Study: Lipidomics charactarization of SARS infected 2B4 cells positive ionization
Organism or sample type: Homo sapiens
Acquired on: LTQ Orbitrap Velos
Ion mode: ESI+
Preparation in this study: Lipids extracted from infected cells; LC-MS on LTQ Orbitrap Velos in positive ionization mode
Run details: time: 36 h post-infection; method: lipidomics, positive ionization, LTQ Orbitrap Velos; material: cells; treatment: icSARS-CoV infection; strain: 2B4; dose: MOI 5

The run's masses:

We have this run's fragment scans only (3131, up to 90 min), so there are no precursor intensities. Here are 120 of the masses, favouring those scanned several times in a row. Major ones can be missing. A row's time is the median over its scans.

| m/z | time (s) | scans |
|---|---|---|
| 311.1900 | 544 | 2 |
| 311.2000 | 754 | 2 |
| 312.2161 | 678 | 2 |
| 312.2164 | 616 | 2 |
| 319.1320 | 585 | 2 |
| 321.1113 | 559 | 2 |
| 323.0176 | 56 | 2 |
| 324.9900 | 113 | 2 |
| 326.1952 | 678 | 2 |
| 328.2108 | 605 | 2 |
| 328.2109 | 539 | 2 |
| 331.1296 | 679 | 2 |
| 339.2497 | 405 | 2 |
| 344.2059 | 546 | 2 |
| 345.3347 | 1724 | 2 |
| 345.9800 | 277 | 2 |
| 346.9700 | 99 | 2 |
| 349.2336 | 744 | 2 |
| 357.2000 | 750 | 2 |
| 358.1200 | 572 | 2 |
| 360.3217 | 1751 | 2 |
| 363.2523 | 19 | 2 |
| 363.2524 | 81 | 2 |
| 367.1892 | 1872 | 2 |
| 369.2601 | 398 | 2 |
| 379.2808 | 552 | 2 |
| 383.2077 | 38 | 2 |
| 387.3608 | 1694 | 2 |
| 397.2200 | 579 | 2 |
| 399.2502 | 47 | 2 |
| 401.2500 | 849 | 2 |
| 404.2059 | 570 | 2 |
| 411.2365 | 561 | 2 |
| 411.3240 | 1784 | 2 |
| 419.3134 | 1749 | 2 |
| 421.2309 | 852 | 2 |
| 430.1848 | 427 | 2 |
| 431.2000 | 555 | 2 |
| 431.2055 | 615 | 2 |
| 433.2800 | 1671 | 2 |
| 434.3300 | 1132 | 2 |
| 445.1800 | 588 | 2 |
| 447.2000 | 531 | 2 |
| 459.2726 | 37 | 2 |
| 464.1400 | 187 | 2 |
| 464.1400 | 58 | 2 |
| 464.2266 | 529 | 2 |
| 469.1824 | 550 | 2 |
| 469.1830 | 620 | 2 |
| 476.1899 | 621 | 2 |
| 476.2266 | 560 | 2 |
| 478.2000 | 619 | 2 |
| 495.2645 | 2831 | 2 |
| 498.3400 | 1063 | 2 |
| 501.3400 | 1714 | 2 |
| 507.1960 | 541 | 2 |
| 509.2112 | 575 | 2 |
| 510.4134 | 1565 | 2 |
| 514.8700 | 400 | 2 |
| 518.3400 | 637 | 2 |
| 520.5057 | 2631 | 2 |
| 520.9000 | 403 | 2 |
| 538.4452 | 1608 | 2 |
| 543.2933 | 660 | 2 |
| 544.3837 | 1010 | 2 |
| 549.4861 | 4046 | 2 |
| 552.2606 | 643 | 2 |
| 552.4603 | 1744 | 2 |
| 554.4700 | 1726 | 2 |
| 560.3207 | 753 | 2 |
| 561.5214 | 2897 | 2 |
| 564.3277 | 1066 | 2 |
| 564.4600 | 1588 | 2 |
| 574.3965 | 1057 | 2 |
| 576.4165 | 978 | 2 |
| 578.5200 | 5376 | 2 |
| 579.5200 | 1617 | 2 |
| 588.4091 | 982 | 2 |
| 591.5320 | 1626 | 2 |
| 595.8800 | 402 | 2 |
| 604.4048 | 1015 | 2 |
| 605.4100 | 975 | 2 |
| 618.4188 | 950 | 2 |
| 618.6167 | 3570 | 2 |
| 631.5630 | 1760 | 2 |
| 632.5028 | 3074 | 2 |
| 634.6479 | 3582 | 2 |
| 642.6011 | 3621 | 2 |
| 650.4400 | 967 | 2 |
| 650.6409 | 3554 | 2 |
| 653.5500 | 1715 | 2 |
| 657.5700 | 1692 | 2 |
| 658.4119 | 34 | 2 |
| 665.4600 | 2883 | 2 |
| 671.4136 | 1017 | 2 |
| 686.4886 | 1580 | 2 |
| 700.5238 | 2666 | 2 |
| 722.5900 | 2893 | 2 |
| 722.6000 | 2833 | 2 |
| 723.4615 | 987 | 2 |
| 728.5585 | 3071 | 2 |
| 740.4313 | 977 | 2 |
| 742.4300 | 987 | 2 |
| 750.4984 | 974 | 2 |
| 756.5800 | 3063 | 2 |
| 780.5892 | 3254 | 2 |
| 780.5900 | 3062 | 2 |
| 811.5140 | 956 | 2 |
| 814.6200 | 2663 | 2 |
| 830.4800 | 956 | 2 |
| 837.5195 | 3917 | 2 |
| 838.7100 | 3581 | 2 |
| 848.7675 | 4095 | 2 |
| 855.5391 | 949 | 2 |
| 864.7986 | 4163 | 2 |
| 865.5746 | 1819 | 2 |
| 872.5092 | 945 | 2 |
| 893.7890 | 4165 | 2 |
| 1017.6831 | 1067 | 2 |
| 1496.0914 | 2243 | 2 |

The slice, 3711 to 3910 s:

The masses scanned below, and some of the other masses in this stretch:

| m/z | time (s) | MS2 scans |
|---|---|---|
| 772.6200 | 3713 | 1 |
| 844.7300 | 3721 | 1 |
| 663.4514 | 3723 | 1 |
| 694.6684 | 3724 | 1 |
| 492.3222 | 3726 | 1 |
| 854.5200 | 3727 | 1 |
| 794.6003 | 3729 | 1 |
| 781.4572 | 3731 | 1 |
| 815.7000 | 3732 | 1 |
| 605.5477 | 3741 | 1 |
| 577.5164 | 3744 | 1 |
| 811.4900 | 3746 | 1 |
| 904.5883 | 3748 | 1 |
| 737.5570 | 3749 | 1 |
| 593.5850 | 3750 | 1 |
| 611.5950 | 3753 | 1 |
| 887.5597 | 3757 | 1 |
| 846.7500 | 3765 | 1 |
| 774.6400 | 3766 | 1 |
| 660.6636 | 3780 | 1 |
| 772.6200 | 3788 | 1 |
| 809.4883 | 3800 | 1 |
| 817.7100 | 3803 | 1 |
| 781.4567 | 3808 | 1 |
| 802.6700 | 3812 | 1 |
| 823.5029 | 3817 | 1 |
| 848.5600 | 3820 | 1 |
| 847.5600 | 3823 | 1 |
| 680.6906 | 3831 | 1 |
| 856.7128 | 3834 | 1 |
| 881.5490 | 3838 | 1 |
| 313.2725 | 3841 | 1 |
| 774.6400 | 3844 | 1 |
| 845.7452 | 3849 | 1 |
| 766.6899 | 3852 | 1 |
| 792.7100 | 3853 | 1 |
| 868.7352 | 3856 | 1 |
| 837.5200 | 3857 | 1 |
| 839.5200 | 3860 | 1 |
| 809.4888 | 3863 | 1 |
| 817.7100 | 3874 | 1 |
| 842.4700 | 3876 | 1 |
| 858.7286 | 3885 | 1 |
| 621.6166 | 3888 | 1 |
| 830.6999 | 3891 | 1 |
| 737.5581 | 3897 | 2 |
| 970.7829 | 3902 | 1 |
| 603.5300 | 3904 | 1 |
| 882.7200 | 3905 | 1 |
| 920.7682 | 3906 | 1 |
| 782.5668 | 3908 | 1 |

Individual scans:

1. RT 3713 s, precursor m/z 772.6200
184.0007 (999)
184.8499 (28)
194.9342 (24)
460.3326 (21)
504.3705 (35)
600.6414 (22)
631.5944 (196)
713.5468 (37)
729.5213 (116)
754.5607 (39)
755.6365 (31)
Best ion formula, uncertain: C44H87NO7P+.
Peak formulas, by exact mass:
184.0007: C3H7NO6P+

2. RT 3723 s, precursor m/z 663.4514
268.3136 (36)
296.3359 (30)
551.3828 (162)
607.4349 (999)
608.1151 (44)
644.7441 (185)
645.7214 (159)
The ion is C42H64O4P+. This scan alone may not settle the call. Some main peaks are unassigned, so the spectrum may be mixed.

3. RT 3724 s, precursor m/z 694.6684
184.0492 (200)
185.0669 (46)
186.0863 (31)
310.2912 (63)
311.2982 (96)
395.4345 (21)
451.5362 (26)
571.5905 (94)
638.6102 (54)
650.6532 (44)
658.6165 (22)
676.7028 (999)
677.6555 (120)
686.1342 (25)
Best ion formula, uncertain: C44H88NO4+. This ion alone may not settle the call. Some main peaks are unassigned, so the spectrum may be mixed.

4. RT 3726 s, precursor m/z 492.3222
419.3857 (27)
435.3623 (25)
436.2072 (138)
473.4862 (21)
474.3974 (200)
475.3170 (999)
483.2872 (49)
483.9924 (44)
Best ion formula, uncertain: C28H47NO4P+. This ion alone may not settle the call.

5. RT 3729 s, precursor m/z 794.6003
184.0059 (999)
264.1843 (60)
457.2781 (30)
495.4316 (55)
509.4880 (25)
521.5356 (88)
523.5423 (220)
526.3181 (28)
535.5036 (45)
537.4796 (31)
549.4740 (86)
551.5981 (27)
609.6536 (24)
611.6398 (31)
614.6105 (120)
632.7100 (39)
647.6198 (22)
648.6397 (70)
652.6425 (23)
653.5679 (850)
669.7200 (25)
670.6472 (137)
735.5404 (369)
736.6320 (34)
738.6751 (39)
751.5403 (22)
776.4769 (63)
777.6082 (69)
Best ion formula, uncertain: C46H85NO7P+. This scan alone may not settle the call. (p = 0.72).
Peak formulas, by exact mass:
670.6472: C45H84NO2+
523.5423: C35H71O2+

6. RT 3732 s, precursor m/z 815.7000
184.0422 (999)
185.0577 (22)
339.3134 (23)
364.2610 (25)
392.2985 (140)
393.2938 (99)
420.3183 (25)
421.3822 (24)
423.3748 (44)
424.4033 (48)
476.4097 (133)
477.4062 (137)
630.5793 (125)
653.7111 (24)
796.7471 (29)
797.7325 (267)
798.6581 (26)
Best ion formula, uncertain: C47H96N2O6P+. This scan alone may not settle the call.

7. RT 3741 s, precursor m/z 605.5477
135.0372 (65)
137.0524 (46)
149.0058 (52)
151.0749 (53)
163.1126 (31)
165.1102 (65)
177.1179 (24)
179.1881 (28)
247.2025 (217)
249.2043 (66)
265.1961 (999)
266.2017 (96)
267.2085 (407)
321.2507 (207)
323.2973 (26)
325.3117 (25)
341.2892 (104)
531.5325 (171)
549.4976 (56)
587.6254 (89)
Best ion formula, uncertain: C39H73O4+.

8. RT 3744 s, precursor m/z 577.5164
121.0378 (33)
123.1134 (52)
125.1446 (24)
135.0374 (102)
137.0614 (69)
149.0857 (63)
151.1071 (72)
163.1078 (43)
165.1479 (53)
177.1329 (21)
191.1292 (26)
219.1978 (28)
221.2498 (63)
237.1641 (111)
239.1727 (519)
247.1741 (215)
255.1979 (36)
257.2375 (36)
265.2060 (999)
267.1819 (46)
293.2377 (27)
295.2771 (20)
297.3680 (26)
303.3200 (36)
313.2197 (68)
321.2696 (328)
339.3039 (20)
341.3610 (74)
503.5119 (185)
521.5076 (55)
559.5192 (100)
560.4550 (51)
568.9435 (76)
The ion is C37H69O4+. This scan alone may not settle the call. Some main peaks are unassigned, so the spectrum may be mixed.

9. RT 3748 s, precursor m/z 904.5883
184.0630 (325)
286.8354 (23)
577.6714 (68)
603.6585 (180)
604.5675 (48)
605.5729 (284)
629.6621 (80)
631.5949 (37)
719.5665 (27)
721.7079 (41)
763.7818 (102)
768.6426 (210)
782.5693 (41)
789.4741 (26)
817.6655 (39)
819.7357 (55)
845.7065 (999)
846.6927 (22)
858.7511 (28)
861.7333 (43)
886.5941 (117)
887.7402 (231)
Best ion formula, uncertain: C47H87NO13P+. Some main peaks are unassigned, so the spectrum may be mixed.

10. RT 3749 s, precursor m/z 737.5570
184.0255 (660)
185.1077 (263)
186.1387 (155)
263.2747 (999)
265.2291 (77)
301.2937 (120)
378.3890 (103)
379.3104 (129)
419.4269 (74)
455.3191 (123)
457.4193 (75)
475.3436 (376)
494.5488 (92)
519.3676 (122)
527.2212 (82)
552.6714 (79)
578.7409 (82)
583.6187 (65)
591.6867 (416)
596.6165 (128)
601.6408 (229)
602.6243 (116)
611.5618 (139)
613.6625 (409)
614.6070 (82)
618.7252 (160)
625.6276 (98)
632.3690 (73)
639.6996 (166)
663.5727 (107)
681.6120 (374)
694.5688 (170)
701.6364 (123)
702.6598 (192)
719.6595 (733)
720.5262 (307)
Best ion formula, uncertain: C42H78N2O6P+. This scan alone may not settle the call.

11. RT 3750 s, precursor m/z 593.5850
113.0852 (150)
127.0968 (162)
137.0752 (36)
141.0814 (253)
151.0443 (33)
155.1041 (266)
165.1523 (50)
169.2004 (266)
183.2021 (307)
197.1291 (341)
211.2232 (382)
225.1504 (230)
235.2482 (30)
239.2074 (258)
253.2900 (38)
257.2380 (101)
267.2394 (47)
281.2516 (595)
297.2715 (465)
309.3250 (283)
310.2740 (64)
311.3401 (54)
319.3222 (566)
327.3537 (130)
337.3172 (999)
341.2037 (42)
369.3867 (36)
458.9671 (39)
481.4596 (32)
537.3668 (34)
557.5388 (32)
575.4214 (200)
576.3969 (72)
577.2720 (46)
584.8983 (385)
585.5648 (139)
Best ion formula, uncertain: C39H77O3+. This ion alone may not settle the call. Some main peaks are unassigned, so the spectrum may be mixed.

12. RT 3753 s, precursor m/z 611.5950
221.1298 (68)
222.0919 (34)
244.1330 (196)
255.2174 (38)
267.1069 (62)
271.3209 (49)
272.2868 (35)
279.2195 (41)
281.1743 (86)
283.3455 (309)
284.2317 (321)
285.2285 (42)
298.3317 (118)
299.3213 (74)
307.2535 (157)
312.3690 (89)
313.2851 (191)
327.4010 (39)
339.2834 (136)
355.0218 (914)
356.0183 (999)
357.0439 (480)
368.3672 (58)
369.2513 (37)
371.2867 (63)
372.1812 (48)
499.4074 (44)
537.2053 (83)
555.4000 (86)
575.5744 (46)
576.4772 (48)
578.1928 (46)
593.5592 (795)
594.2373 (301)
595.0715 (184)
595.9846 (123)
Best ion formula, uncertain: C39H79O4+. This scan alone may not settle the call. Some main peaks are unassigned, so the spectrum may be mixed.

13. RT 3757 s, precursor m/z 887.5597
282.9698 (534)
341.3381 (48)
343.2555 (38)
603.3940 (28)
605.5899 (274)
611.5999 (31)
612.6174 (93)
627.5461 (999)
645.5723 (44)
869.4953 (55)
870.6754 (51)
Ion C45H85NaO13P+, likely [M+Na]+ of C45H85O13P; structure open. (p = 0.93) Likely class: Glycerophospholipids. This scan alone may not settle the call.

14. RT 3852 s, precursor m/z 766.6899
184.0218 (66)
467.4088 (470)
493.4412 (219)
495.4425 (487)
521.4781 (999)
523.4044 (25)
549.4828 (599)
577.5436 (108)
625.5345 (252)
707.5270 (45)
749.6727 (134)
The ion is C47H92NO6+. (p = 1.00). Likely class: Glycerolipids.
Peak formulas, by exact mass:
495.4425: C31H59O4+
467.4088: C29H55O4+

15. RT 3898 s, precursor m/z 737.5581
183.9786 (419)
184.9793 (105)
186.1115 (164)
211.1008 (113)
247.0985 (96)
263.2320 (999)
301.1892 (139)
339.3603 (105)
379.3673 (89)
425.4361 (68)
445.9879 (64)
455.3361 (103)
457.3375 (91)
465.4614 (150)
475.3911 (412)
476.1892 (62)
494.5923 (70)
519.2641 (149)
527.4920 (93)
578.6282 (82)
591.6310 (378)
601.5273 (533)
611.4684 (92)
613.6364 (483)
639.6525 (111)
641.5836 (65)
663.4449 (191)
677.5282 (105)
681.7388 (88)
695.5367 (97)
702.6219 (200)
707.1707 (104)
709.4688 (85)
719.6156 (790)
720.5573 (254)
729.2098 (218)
Likely the lipid SM 37:5;O2 (C42H77N2O6P, [M+H]+). This scan alone may not settle the call. (p = 0.72).
Peak formulas, by exact mass:
720.5573: C42H77N2O5P+•
695.5367: C41H76O6P+
677.5282: C41H74O5P+
601.5273: C38H69N2O3+
457.3375: C21H50N2O6P+
425.4361: C28H57O2+
379.3673: C24H47N2O+
339.3603: C23H47O+
263.2320: C13H31N2O3+
186.1115: C9H16NO3+

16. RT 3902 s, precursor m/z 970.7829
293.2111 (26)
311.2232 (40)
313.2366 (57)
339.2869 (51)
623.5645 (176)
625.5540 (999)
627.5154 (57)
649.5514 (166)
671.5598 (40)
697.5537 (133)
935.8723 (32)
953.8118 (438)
Ion C63H104NO6+, likely [M+NH4]+ of C63H100O6; structure open. (p = 0.99). Likely class: Glycerolipids.
Peak formulas, by exact mass:
697.5537: C48H73O3+
649.5514: C44H73O3+
627.5154: C44H67O2+
625.5540: C42H73O3+
623.5645: C42H73NO2+•
339.2869: C21H39O3+
313.2366: C18H33O4+

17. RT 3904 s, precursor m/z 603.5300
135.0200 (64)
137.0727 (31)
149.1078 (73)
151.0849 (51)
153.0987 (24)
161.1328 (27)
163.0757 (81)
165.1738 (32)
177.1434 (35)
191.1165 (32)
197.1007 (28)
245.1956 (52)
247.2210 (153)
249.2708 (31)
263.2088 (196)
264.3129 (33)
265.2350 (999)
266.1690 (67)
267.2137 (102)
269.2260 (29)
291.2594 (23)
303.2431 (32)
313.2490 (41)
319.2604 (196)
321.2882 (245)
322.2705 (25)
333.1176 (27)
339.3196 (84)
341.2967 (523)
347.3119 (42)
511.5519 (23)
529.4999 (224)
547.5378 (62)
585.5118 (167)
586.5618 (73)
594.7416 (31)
Best ion formula, uncertain: C39H71O4+. This scan alone may not settle the call. Some main peaks are unassigned, so the spectrum may be mixed.

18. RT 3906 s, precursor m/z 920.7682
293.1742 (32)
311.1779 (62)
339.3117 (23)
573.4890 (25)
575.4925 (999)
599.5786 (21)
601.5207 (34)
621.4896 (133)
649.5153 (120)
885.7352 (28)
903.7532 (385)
The ion is C59H102NO6+. (p = 0.97). Likely class: Glycerolipids.
Peak formulas, by exact mass:
649.5153: C43H69O4+
621.4896: C41H65O4+
575.4925: C36H65NO4+•
311.1779: C24H23+

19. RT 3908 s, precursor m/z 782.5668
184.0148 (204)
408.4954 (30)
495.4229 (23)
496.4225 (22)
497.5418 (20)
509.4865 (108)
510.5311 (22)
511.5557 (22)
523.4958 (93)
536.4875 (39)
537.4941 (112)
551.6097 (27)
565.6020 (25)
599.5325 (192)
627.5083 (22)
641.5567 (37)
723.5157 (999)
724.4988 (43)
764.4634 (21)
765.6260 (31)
Best ion formula, uncertain: C44H81NO8P+. (p = 0.82). Likely class: Glycerophospholipids.
Peak formulas, by exact mass:
723.5157: C41H74NO7P+•
184.0148: C7H7NO3P+

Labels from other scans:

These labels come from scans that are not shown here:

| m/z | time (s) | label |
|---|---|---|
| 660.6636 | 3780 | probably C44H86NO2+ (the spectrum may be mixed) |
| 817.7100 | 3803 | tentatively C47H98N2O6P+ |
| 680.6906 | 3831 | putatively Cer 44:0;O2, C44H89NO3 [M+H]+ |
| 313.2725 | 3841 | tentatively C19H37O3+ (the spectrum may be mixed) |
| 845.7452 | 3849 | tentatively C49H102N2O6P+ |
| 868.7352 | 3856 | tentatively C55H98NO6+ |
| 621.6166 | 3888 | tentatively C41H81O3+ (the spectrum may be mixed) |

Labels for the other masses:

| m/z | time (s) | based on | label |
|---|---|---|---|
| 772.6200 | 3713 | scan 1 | tentatively C44H87NO7P+ |
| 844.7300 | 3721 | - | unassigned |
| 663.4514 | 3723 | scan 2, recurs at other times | probably C42H64O4P+ (the spectrum may be mixed) (perhaps background, or a peak's tail) |
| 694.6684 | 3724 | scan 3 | tentatively C44H88NO4+ (the spectrum may be mixed) |
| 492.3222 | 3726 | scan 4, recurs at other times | tentatively C28H47NO4P+ (perhaps background, or a peak's tail) |
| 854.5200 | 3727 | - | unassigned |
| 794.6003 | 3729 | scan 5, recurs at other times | tentatively C46H85NO7P+ (perhaps background, or a peak's tail) |
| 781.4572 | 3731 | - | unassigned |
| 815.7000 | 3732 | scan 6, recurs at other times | tentatively C47H96N2O6P+ (perhaps background, or a peak's tail) |
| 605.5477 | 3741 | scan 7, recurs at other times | tentatively C39H73O4+ (perhaps background, or a peak's tail) |
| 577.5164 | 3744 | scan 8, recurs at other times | probably C37H69O4+ (the spectrum may be mixed) (perhaps background, or a peak's tail) |
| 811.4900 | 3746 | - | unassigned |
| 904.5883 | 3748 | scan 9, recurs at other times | tentatively C47H87NO13P+ (the spectrum may be mixed) (perhaps background, or a peak's tail) |
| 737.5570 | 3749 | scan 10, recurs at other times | tentatively C42H78N2O6P+ (perhaps background, or a peak's tail) |
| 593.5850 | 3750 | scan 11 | tentatively C39H77O3+ (the spectrum may be mixed) |
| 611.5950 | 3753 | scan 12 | tentatively C39H79O4+ (the spectrum may be mixed) |
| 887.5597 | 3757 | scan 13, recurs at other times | probably C45H85O13P [M+Na]+ (perhaps background, or a peak's tail) |
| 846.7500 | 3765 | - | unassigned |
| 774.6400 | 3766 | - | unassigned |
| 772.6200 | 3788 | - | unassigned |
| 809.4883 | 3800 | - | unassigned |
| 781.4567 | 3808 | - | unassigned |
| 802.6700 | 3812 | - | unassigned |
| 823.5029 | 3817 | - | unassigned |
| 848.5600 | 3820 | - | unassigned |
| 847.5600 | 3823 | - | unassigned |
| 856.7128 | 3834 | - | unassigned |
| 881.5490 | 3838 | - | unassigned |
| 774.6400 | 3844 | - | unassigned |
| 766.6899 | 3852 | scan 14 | C47H92NO6+ |
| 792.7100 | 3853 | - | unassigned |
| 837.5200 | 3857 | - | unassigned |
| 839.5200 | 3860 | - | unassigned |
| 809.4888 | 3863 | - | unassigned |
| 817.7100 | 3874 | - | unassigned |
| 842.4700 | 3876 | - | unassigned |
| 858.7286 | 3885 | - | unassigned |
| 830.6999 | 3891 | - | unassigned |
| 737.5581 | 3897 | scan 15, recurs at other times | likely SM 37:5;O2, C42H77N2O6P [M+H]+ (perhaps background, or a peak's tail) |
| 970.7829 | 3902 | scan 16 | probably C63H100O6 [M+NH4]+ |
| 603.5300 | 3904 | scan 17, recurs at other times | tentatively C39H71O4+ (the spectrum may be mixed) (perhaps background, or a peak's tail) |
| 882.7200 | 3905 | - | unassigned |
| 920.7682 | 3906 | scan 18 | C59H102NO6+ |
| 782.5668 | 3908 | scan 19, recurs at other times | tentatively C44H81NO8P+ (perhaps background, or a peak's tail) |